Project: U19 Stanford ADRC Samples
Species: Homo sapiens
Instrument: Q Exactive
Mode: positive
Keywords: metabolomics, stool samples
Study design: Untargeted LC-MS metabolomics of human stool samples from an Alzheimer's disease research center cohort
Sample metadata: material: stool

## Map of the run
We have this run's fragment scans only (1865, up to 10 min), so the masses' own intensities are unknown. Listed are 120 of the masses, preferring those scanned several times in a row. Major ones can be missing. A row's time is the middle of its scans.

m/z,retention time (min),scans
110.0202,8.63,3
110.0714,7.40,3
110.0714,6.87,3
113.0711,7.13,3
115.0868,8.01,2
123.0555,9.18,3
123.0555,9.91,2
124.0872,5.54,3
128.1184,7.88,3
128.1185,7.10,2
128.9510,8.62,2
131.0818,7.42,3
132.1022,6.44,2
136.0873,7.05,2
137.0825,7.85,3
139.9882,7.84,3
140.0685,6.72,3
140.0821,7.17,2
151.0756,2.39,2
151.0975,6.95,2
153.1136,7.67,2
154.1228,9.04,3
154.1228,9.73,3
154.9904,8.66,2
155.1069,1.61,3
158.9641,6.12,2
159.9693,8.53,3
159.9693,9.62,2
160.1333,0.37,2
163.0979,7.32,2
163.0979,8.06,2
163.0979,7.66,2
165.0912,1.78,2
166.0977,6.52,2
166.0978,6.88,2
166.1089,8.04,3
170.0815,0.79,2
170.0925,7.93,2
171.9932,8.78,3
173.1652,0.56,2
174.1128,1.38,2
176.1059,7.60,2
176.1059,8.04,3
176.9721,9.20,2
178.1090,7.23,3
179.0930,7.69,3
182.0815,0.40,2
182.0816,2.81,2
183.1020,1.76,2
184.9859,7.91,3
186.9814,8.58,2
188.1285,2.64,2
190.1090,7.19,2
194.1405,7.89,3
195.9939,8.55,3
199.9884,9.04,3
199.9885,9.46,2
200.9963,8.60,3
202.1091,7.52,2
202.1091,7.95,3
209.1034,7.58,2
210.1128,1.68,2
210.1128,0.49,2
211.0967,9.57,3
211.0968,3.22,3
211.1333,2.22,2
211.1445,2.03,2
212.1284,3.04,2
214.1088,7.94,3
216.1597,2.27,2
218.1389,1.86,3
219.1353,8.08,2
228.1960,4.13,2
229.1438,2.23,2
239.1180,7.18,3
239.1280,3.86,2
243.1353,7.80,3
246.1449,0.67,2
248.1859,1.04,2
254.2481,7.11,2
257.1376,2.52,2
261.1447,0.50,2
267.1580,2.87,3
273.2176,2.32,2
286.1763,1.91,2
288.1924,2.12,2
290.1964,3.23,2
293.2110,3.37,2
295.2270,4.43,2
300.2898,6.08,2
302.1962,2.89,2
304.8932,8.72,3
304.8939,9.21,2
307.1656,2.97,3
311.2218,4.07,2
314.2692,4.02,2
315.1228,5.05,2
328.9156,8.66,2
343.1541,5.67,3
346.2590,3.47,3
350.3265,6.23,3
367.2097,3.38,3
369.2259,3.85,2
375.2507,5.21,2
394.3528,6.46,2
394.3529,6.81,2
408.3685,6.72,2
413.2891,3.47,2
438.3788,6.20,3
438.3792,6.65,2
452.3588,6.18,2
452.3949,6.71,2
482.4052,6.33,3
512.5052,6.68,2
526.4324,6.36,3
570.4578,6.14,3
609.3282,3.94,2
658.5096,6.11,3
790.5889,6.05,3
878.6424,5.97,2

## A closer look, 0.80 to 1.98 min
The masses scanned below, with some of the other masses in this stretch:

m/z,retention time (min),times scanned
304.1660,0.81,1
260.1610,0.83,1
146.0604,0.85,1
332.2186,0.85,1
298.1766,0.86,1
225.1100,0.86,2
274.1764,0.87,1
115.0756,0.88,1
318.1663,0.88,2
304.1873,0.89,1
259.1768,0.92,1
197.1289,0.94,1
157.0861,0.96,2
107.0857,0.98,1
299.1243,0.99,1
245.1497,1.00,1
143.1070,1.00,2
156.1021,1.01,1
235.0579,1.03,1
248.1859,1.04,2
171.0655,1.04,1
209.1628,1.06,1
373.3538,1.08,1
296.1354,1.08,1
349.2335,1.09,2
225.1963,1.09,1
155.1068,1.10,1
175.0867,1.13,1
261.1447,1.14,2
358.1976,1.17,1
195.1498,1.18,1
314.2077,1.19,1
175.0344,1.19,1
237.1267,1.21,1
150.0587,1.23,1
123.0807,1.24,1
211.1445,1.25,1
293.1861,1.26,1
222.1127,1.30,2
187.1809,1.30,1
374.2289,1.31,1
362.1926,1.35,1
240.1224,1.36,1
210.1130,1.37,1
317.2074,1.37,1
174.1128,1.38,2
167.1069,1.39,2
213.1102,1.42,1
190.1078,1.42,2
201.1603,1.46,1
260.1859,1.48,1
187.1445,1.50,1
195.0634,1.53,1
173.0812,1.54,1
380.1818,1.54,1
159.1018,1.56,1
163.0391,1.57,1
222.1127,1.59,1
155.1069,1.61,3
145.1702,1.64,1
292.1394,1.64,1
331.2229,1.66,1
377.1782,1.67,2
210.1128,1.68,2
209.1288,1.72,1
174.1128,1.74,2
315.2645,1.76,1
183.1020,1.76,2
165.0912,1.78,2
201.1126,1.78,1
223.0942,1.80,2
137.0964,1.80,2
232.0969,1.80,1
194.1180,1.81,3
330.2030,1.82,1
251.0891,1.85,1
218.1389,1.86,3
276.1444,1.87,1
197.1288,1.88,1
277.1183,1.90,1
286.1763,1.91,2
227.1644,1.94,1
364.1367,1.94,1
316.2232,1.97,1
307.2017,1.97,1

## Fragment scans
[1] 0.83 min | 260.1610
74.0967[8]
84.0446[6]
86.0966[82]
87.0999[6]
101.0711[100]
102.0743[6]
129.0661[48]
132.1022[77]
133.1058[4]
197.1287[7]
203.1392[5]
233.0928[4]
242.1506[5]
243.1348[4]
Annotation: C11H22N3O4+; most likely C11H21N3O4 as [M+H]+. No structure assigned. Estimated probability 0.98. Class: Carboxylic acids and derivatives.
Peak assignments: 243.1348 = C11H19N2O4+ (loss of NH3); 242.1506 = C11H20N3O3+ (loss of H2O); 203.1392 = C9H19N2O3+ (loss of C2H3NO); 197.1287 = C10H17N2O2+ (loss of CH5NO2); 132.1022 = C6H14NO2+; 129.0661 = C5H9N2O2+; 101.0711 = C4H9N2O+; 86.0966 = C5H12N+; 84.0446 = C4H6NO+; 74.0967 = C4H12N+

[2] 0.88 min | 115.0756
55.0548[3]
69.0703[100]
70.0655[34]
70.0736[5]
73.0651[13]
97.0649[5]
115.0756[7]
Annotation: Mass differences fit C2H2O to 73.0651, CH2O2 to 69.0703. Small ions: 97.0649 C6H9O+, 73.0651 C4H9O+, 70.0655 C4H8N+, 69.0703 C5H9+.

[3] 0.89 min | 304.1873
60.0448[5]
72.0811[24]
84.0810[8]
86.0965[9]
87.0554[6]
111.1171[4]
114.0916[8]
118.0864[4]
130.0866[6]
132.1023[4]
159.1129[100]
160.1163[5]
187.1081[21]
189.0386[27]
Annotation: [M+H]+ of C13H25N3O5; a weak lead is Ser-Val-Val, CC(C)C(NC(=O)C(NC(=O)C(N)CO)C(C)C)C(=O)O or something close to it. Estimated probability 0.62.
Peak assignments: 187.1081 = C8H15N2O3+; 159.1129 = C7H15N2O2+; 132.1023 = C6H14NO2+; 130.0866 = C6H12NO2+; 118.0864 = C5H12NO2+; 114.0916 = C6H12NO+; 111.1171 = C8H15+; 87.0554 = C3H7N2O+; 86.0965 = C5H12N+; 84.0810 = C5H10N+; 72.0811 = C4H10N+; 60.0448 = C2H6NO+

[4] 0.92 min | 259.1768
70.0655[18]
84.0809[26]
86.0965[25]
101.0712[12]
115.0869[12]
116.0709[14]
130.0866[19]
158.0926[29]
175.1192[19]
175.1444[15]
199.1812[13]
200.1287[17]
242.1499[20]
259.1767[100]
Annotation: [M+H]+ of C11H22N4O3; a weak lead is Arg-C5:0, CCCCC(=O)NC(CCCNC(=N)N)C(=O)O or something close to it. This structure is predicted, not taken from a compound database. Estimated probability 0.52. Class: Carboxylic acids and derivatives.
Peak assignments: 259.1767 = C11H23N4O3+ (precursor); 242.1499 = C11H20N3O3+ (loss of NH3); 200.1287 = C10H18NO3+ (loss of CH5N3); 175.1444 = C8H19N2O2+ (loss of C3H4N2O); 175.1192 = C6H15N4O2+ (loss of C5H8O); 158.0926 = C6H12N3O2+; 130.0866 = C6H12NO2+; 116.0709 = C5H10NO2+; 115.0869 = C5H11N2O+; 101.0712 = C4H9N2O+; 86.0965 = C5H12N+; 84.0809 = C5H10N+; 70.0655 = C4H8N+

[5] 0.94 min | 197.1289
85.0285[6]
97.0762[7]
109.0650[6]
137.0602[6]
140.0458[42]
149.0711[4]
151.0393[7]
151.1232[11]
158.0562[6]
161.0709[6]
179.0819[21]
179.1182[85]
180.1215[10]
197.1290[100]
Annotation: The ion is C10H17N2O2+. Estimated probability 0.90.
Peak assignments: 197.1290 = C10H17N2O2+ (precursor); 179.1182 = C10H15N2O+ (loss of H2O); 151.1232 = C9H15N2+ (loss of CH2O2); 149.0711 = C8H9N2O+; 137.0602 = C8H9O2+ (loss of C2H8N2); 109.0650 = C7H9O+ (loss of C3H8N2O); 97.0762 = C5H9N2+; 85.0285 = C4H5O2+

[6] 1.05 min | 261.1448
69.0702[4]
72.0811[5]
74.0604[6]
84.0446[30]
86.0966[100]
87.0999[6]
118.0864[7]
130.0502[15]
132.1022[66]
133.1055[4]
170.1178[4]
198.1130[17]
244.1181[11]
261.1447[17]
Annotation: [M+H]+ of gamma-Glutamylleucine (C11H20N2O5); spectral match. CC(C)CC(NC(=O)CCC(N)C(=O)O)C(=O)O No standard was run, so an isomer is possible. (Organic acids and derivatives / Carboxylic acids and derivatives).
Peak assignments: 261.1447 = C11H21N2O5+ (precursor); 244.1181 = C11H18NO5+ (loss of NH3); 198.1130 = C10H16NO3+ (loss of CH5NO2); 170.1178 = C9H16NO2+ (loss of C2H5NO3); 132.1022 = C6H14NO2+; 130.0502 = C5H8NO3+; 86.0966 = C5H12N+; 84.0446 = C4H6NO+

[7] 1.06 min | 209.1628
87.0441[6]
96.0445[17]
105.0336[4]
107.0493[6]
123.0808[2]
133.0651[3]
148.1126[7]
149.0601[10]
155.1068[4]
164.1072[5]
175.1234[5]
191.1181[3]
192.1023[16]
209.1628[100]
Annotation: The ion is C10H22N2NaO+. Another ion of the same compound would help confirm this.

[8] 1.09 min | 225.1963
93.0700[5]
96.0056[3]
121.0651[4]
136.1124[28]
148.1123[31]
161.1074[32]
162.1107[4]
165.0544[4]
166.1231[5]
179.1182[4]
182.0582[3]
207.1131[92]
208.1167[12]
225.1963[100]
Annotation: Ion formula probably C13H25N2O+.

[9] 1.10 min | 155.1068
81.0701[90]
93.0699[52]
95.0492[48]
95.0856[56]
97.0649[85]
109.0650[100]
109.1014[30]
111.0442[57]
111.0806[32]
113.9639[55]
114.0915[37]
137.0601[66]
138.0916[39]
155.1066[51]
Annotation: C9H15O2+; most likely C9H14O2 as [M+H]+. No structure assigned. Estimated probability 0.94.
Peak assignments: 155.1066 = C9H15O2+ (precursor); 111.0806 = C7H11O+ (loss of C2H4O); 111.0442 = C6H7O2+ (loss of C3H8); 109.1014 = C8H13+ (loss of CH2O2); 109.0650 = C7H9O+ (loss of C2H6O); 97.0649 = C6H9O+ (loss of C3H6O); 95.0856 = C7H11+ (loss of C2H4O2); 95.0492 = C6H7O+ (loss of C3H8O); 93.0699 = C7H9+ (loss of C2H6O2); 81.0701 = C6H9+ (loss of C3H6O2)

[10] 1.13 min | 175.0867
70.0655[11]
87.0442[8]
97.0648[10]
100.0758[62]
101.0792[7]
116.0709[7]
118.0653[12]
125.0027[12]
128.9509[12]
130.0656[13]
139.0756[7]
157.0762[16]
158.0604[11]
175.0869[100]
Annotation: C10H11N2O+; most likely C10H10N2O as [M+H]+. No structure assigned.

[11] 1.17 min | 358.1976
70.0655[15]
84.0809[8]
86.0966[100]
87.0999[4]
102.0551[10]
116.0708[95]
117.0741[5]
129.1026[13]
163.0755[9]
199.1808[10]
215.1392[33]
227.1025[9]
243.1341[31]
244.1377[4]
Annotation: [M+H]+ of C16H27N3O6; a weak lead is Ile-Glu-Pro, CCC(C)C(N)C(=O)NC(CCC(=O)O)C(=O)N1CCCC1C(=O)O or something close to it. Estimated probability 0.52. Class: Carboxylic acids and derivatives.
Chance of each structure for C16H27N3O6 [M+H]+: Ile-Glu-Pro, CCC(C)C(N)C(=O)NC(CCC(=O)O)C(=O)N1CCCC1C(=O)O 0.26; Leu-Glu-Pro, CC(C)CC(N)C(=O)NC(CCC(=O)O)C(=O)N1CCCC1C(=O)O 0.08; not listed 0.66
Peak assignments: 243.1341 = C11H19N2O4+; 227.1025 = C10H15N2O4+; 215.1392 = C10H19N2O3+; 199.1808 = C11H23N2O+; 163.0755 = C10H11O2+; 129.1026 = C6H13N2O+; 116.0708 = C5H10NO2+; 102.0551 = C4H8NO2+; 86.0966 = C5H12N+; 84.0809 = C5H10N+; 70.0655 = C4H8N+

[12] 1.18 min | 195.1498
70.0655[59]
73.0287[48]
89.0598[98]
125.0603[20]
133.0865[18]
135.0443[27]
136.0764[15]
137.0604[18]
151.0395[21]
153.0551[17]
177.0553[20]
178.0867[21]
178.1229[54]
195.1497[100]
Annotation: Ion formula probably C11H19N2O+. This spectrum alone may not be enough to confirm it.

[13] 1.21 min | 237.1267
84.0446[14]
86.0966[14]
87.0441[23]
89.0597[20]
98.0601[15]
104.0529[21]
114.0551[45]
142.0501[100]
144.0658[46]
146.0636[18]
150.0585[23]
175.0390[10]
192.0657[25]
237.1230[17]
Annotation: Mass differences fit C3H9NO2 to 146.0636. Small ions: 89.0597 C4H9O2+, 87.0441 C4H7O2+, 86.0966 C5H12N+. Tentative formulas, best first: C9H21N2O3S+, score 0.27.

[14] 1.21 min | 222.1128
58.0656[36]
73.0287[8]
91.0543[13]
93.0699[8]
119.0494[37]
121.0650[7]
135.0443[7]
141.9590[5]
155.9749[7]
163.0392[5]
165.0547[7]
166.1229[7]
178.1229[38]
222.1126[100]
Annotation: The ion is C12H16NO3+. Estimated probability 1.00.
Peak assignments: 222.1126 = C12H16NO3+ (precursor); 178.1229 = C11H16NO+ (loss of CO2); 166.1229 = C10H16NO+ (loss of C2O2); 165.0547 = C9H9O3+ (loss of C3H7N); 163.0392 = C9H7O3+ (loss of C3H9N); 135.0443 = C8H7O2+ (loss of C4H9NO); 121.0650 = C8H9O+; 119.0494 = C8H7O+; 93.0699 = C7H9+; 91.0543 = C7H7+; 73.0287 = C3H5O2+; 58.0656 = C3H8N+

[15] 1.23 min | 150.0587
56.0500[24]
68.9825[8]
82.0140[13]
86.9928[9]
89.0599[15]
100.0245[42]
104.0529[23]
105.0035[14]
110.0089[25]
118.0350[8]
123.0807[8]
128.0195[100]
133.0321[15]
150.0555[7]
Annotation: The ion is C5H12NO2S+. Possibly formed in the source. Much of the strong signal is not assigned to this ion.

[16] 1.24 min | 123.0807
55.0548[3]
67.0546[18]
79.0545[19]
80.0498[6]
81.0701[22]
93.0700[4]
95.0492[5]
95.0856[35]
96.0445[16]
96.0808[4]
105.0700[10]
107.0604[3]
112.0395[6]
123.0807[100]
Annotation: The ion is C8H11O+. Possibly formed in the source. Estimated probability 1.00.
Peak assignments: 123.0807 = C8H11O+ (precursor); 105.0700 = C8H9+ (loss of H2O); 95.0856 = C7H11+ (loss of CO); 95.0492 = C6H7O+ (loss of C2H4); 93.0700 = C7H9+ (loss of CH2O); 81.0701 = C6H9+ (loss of C2H2O); 79.0545 = C6H7+ (loss of C2H4O); 67.0546 = C5H7+ (loss of C3H4O); 55.0548 = C4H7+ (loss of C4H4O)

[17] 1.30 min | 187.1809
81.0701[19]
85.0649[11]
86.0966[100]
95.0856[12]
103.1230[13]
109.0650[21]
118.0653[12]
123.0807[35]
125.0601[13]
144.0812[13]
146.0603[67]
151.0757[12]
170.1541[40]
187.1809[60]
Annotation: C10H23N2O+; most likely C10H22N2O as [M+H]+. No structure assigned. Estimated probability 0.92. Class: Carboximidic acids and derivatives.
Peak assignments: 187.1809 = C10H23N2O+ (precursor); 170.1541 = C10H20NO+ (loss of NH3); 103.1230 = C5H15N2+ (loss of C5H8O); 95.0856 = C7H11+; 86.0966 = C5H12N+; 85.0649 = C5H9O+; 81.0701 = C6H9+

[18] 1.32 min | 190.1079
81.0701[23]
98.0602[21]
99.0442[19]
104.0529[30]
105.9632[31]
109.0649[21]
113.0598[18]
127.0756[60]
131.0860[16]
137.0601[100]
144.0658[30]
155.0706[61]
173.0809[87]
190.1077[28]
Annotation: The ion is C8H16NO4+. Estimated probability 1.00.
Peak assignments: 190.1077 = C8H16NO4+ (precursor); 173.0809 = C8H13O4+ (loss of NH3); 155.0706 = C8H11O3+ (loss of H2O + NH3); 137.0601 = C8H9O2+ (loss of 2 H2O + NH3); 127.0756 = C7H11O2+ (loss of CH5NO2); 113.0598 = C6H9O2+ (loss of C2H7NO2); 109.0649 = C7H9O+; 99.0442 = C5H7O2+ (loss of C3H9NO2); 81.0701 = C6H9+

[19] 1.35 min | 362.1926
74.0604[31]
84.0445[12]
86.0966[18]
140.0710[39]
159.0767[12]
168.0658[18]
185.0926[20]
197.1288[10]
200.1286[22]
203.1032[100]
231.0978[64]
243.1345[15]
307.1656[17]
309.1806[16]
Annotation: C15H28N3O7+; most likely C15H27N3O7 as [M+H]+. No structure assigned. Estimated probability 0.95. Class: Polypeptides.
Chance of each structure for C15H27N3O7 [M+H]+: Thr-Glu-Leu, CC(C)CC(NC(=O)C(CCC(=O)O)NC(=O)C(N)C(C)O)C(=O)O 0.25; Thr-Glu-Ile, CCC(C)C(NC(=O)C(CCC(=O)O)NC(=O)C(N)C(C)O)C(=O)O 0.09; not listed 0.66
Peak assignments: 243.1345 = C11H19N2O4+; 231.0978 = C9H15N2O5+; 203.1032 = C8H15N2O4+; 200.1286 = C10H18NO3+; 197.1288 = C10H17N2O2+; 185.0926 = C8H13N2O3+; 168.0658 = C8H10NO3+; 159.0767 = C6H11N2O3+; 140.0710 = C7H10NO2+; 86.0966 = C5H12N+; 84.0445 = C4H6NO+; 74.0604 = C3H8NO+

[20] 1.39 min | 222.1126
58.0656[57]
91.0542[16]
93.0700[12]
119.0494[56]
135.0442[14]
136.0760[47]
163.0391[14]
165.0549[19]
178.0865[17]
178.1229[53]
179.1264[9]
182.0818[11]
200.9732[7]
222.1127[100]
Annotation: The ion is C12H16NO3+. Estimated probability 1.00.
Chance of each structure for C12H16NO3 [M]+: C[N+](C)(C)CC(=O)c1ccc(C(=O)O)cc1 (in silico) 0.13; not listed 0.87
Peak assignments: 222.1127 = C12H16NO3+ (precursor); 182.0818 = C9H12NO3+ (loss of C3H4); 178.1229 = C11H16NO+ (loss of CO2); 178.0865 = C10H12NO2+ (loss of C2H4O); 165.0549 = C9H9O3+ (loss of C3H7N); 163.0391 = C9H7O3+ (loss of C3H9N); 136.0760 = C8H10NO+ (loss of C4H6O2); 135.0442 = C8H7O2+ (loss of C4H9NO); 119.0494 = C8H7O+; 93.0700 = C7H9+; 91.0542 = C7H7+; 58.0656 = C3H8N+

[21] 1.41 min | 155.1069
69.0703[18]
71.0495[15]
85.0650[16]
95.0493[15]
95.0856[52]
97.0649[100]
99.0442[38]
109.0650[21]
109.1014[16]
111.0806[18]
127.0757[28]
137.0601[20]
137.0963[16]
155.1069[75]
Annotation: The ion is C9H15O2+. Estimated probability 1.00.
Peak assignments: 155.1069 = C9H15O2+ (precursor); 137.0963 = C9H13O+ (loss of H2O); 127.0757 = C7H11O2+ (loss of C2H4); 111.0806 = C7H11O+ (loss of C2H4O); 109.1014 = C8H13+ (loss of CH2O2); 109.0650 = C7H9O+ (loss of C2H6O); 99.0442 = C5H7O2+ (loss of C4H8); 97.0649 = C6H9O+ (loss of C3H6O); 95.0856 = C7H11+ (loss of C2H4O2); 95.0493 = C6H7O+ (loss of C3H8O); 85.0650 = C5H9O+ (loss of C4H6O); 71.0495 = C4H7O+ (loss of C5H8O); 69.0703 = C5H9+ (loss of C4H6O2)

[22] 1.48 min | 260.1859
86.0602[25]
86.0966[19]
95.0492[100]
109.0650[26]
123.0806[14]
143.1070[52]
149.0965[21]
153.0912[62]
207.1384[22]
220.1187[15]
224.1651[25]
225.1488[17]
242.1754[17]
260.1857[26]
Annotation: The ion is C13H26NO4+. Estimated probability 1.00.
Peak assignments: 260.1857 = C13H26NO4+ (precursor); 242.1754 = C13H24NO3+ (loss of H2O); 225.1488 = C13H21O3+ (loss of H2O + NH3); 224.1651 = C13H22NO2+ (loss of 2 H2O); 207.1384 = C13H19O2+ (loss of 2 H2O + NH3); 149.0965 = C10H13O+; 143.1070 = C8H15O2+; 123.0806 = C8H11O+; 109.0650 = C7H9O+; 95.0492 = C6H7O+

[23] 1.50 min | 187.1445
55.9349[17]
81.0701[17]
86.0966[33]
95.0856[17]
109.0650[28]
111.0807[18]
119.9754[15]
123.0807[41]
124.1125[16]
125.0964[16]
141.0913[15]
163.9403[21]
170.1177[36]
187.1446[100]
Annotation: C9H19N2O2+; most likely C9H18N2O2 as [M+H]+. No structure assigned. Estimated probability 0.83.
Peak assignments: 187.1446 = C9H19N2O2+ (precursor); 170.1177 = C9H16NO2+ (loss of NH3); 141.0913 = C8H13O2+ (loss of CH6N2); 125.0964 = C8H13O+ (loss of CH6N2O); 124.1125 = C8H14N+ (loss of CH5NO2); 123.0807 = C8H11O+; 111.0807 = C7H11O+ (loss of C2H8N2O); 109.0650 = C7H9O+; 95.0856 = C7H11+ (loss of C2H8N2O2); 86.0966 = C5H12N+; 81.0701 = C6H9+

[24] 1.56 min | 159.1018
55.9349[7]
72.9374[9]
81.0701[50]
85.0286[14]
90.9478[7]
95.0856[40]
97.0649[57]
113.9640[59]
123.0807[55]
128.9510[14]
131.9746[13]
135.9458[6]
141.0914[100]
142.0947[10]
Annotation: C8H15O3+; most likely C8H14O3 as [M+H]+. No structure assigned. Estimated probability 0.98.
Peak assignments: 141.0914 = C8H13O2+ (loss of H2O); 123.0807 = C8H11O+ (loss of 2 H2O); 97.0649 = C6H9O+ (loss of C2H6O2); 95.0856 = C7H11+ (loss of CH2O2 + H2O); 85.0286 = C4H5O2+ (loss of C4H10O); 81.0701 = C6H9+ (loss of C2H6O3)

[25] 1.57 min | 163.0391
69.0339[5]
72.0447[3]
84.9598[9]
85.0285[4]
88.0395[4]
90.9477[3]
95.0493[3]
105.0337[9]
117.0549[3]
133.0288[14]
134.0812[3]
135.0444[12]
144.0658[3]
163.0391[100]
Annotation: C9H7O3+; most likely C9H6O3 as [M+H]+. No structure assigned.

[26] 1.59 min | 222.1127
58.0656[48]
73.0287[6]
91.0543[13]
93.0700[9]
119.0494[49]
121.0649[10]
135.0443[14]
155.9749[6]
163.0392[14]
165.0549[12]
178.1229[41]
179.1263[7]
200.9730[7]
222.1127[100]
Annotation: The ion is C12H16NO3+. Estimated probability 1.00.
Peak assignments: 222.1127 = C12H16NO3+ (precursor); 178.1229 = C11H16NO+ (loss of CO2); 165.0549 = C9H9O3+ (loss of C3H7N); 163.0392 = C9H7O3+ (loss of C3H9N); 135.0443 = C8H7O2+ (loss of C4H9NO); 121.0649 = C8H9O+; 119.0494 = C8H7O+; 93.0700 = C7H9+; 91.0543 = C7H7+; 73.0287 = C3H5O2+; 58.0656 = C3H8N+

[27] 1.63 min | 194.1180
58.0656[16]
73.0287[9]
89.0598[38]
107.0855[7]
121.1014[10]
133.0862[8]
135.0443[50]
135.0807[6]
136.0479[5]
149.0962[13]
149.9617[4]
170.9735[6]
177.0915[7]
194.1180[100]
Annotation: The ion is C11H16NO2+. Estimated probability 0.99.
Peak assignments: 194.1180 = C11H16NO2+ (precursor); 177.0915 = C11H13O2+ (loss of NH3); 149.0962 = C10H13O+ (loss of CH3NO); 135.0807 = C9H11O+ (loss of C2H5NO); 135.0443 = C8H7O2+ (loss of C3H9N); 121.1014 = C9H13+ (loss of C2H3NO2); 107.0855 = C8H11+ (loss of C3H5NO2); 73.0287 = C3H5O2+

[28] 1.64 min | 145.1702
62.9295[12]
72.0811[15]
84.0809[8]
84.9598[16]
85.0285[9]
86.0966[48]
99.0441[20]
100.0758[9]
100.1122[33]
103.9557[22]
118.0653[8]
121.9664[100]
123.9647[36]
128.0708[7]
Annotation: C8H21N2+; most likely C8H20N2 as [M+H]+. No structure assigned. Much of the strong signal is not assigned to this ion.

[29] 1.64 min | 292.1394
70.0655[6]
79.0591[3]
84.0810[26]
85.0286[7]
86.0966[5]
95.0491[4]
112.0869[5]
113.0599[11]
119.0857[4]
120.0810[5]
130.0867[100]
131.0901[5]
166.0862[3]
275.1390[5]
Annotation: C12H22NO7+; most likely C12H21NO7 as [M+H]+. No structure assigned. Estimated probability 0.85.
Peak assignments: 130.0867 = C6H12NO2+; 120.0810 = C8H10N+; 119.0857 = C9H11+; 113.0599 = C6H9O2+; 95.0491 = C6H7O+; 86.0966 = C5H12N+; 85.0286 = C4H5O2+; 84.0810 = C5H10N+; 70.0655 = C4H8N+

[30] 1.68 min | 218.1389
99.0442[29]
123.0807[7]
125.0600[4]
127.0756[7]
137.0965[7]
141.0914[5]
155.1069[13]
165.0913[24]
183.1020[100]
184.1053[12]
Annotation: C10H20NO4+; most likely C10H16O4 as [M+NH4]+. No structure assigned. Estimated probability 0.99.
Chance of each structure for C10H16O4 [M+NH4]+: 6,9-dioxo-decanoic acid, CC(=O)CCC(=O)CCCCC(=O)O 0.18; not listed 0.82
Peak assignments: 183.1020 = C10H15O3+ (loss of H2O + NH3); 165.0913 = C10H13O2+ (loss of 2 H2O + NH3); 155.1069 = C9H15O2+ (loss of CH5NO2); 141.0914 = C8H13O2+ (loss of C2H7NO2); 137.0965 = C9H13O+; 127.0756 = C7H11O2+ (loss of C3H9NO2); 125.0600 = C7H9O2+; 123.0807 = C8H11O+; 99.0442 = C5H7O2+

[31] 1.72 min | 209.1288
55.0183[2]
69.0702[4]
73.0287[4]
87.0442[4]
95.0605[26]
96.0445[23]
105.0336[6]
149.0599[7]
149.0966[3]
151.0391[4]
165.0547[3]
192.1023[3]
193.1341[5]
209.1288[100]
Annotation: The ion is C11H17N2O2+. Estimated probability 0.96.
Peak assignments: 209.1288 = C11H17N2O2+ (precursor); 192.1023 = C11H14NO2+ (loss of NH3); 149.0966 = C10H13O+ (loss of CH4N2O); 149.0599 = C9H9O2+ (loss of C2H8N2); 105.0336 = C7H5O+; 96.0445 = C5H6NO+; 95.0605 = C5H7N2+; 87.0442 = C4H7O2+; 73.0287 = C3H5O2+; 69.0702 = C5H9+; 55.0183 = C3H3O+

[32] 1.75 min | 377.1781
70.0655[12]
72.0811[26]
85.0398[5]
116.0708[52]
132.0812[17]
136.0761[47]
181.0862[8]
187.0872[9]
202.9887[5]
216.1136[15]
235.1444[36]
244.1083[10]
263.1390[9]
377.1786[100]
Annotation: Small ions: 136.0761 C8H10NO+, 132.0812 C9H10N+, 116.0708 C5H10NO2+, 85.0398 C3H5N2O+, 72.0811 C4H10N+, 70.0655 C4H8N+.

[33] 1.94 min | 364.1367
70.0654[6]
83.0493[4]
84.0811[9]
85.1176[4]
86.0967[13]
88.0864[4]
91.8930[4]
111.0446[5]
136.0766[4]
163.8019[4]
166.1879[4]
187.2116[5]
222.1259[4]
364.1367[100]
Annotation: Small ions: 136.0766 C8H10NO+, 111.0446 C6H7O2+, 88.0864 C3H10N3+, 86.0967 C5H12N+, 84.0811 C5H10N+, 83.0493 C5H7O+, 70.0654 C4H8N+. Tentative formulas, best first: C14H18N7O5+, score 0.10.

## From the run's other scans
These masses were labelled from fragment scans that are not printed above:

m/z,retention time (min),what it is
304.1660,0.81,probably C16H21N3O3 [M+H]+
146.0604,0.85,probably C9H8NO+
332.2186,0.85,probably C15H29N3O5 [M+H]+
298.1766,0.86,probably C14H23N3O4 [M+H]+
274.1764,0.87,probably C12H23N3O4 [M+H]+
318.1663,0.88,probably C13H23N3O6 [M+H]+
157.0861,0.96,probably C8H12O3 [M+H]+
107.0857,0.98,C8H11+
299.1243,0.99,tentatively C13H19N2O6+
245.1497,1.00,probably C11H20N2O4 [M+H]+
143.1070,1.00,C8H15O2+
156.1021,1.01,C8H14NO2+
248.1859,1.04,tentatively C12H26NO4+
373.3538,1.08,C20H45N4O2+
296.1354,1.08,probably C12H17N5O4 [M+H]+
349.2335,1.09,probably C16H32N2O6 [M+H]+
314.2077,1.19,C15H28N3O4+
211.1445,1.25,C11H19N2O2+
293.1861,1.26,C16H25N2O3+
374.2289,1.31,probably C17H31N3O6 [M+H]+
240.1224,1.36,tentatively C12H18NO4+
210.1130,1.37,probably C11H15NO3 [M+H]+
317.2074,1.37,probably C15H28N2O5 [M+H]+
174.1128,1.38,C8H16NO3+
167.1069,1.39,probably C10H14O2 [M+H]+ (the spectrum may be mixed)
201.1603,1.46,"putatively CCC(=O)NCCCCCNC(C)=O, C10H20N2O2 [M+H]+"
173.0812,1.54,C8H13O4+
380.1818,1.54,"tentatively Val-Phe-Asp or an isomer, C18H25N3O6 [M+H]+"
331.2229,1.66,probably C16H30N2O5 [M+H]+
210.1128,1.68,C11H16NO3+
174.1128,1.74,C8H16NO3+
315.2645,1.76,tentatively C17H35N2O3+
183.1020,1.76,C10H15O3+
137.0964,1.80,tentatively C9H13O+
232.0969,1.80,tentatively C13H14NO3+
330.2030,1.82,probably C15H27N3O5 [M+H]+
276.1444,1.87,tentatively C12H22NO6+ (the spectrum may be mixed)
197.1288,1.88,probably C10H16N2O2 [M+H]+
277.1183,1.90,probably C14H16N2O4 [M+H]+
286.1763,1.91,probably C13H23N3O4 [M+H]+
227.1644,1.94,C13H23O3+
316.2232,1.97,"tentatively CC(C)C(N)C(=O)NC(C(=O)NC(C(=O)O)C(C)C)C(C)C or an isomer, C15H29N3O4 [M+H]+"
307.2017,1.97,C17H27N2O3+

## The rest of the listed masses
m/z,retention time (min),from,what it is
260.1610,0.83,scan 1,probably C11H21N3O4 [M+H]+
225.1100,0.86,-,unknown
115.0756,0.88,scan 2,unknown
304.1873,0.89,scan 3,"tentatively Ser-Val-Val or an isomer, C13H25N3O5 [M+H]+"
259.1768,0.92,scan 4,"tentatively Arg-C5:0 or an isomer, C11H22N4O3 [M+H]+"
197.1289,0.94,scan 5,C10H17N2O2+
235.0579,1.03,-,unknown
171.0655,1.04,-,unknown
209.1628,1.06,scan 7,probably C10H22N2NaO+
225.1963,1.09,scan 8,tentatively C13H25N2O+
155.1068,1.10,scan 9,probably C9H14O2 [M+H]+
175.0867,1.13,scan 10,probably C10H10N2O [M+H]+
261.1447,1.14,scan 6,"putatively gamma-Glutamylleucine or an isomer, C11H20N2O5 [M+H]+"
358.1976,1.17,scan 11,"tentatively Ile-Glu-Pro or an isomer, C16H27N3O6 [M+H]+"
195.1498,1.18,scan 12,tentatively C11H19N2O+
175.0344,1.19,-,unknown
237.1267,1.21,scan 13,unknown
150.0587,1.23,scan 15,probably C5H12NO2S+ (the spectrum may be mixed)
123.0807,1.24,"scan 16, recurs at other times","C8H11O+ (perhaps background, or a peak's tail)"
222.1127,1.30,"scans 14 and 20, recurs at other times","C12H16NO3+ (perhaps background, or a peak's tail)"
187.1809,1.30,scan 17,probably C10H22N2O [M+H]+
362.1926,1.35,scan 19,probably C15H27N3O7 [M+H]+
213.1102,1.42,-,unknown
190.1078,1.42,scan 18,C8H16NO4+
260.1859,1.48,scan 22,C13H26NO4+
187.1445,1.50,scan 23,probably C9H18N2O2 [M+H]+
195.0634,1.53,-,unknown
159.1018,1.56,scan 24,probably C8H14O3 [M+H]+
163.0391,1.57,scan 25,probably C9H6O3 [M+H]+
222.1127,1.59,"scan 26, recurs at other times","C12H16NO3+ (perhaps background, or a peak's tail)"
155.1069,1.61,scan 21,C9H15O2+
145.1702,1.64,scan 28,probably C8H20N2 [M+H]+ (the spectrum may be mixed)
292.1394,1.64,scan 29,probably C12H21NO7 [M+H]+
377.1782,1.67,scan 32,unknown
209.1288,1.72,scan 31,C11H17N2O2+
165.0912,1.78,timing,probably [M+H-2H2O]+ of the molecule that gives 218.1389 (C10H16O4)
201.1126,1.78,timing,probably [M+H]+ of the molecule that gives 218.1389 (C10H16O4)
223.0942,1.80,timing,probably [M+Na]+ of the molecule that gives 218.1389 (C10H16O4)
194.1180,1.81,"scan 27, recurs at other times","C11H16NO2+ (perhaps background, or a peak's tail)"
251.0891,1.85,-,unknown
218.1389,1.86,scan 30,probably C10H16O4 [M+NH4]+
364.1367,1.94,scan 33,unknown

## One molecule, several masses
- At 1.86 min, 4 masses probably come from one molecule, C10H16O4: 218.1389 [M+NH4]+, 201.1126 [M+H]+, 223.0942 [M+Na]+ and 165.0912 [M+H-2H2O]+.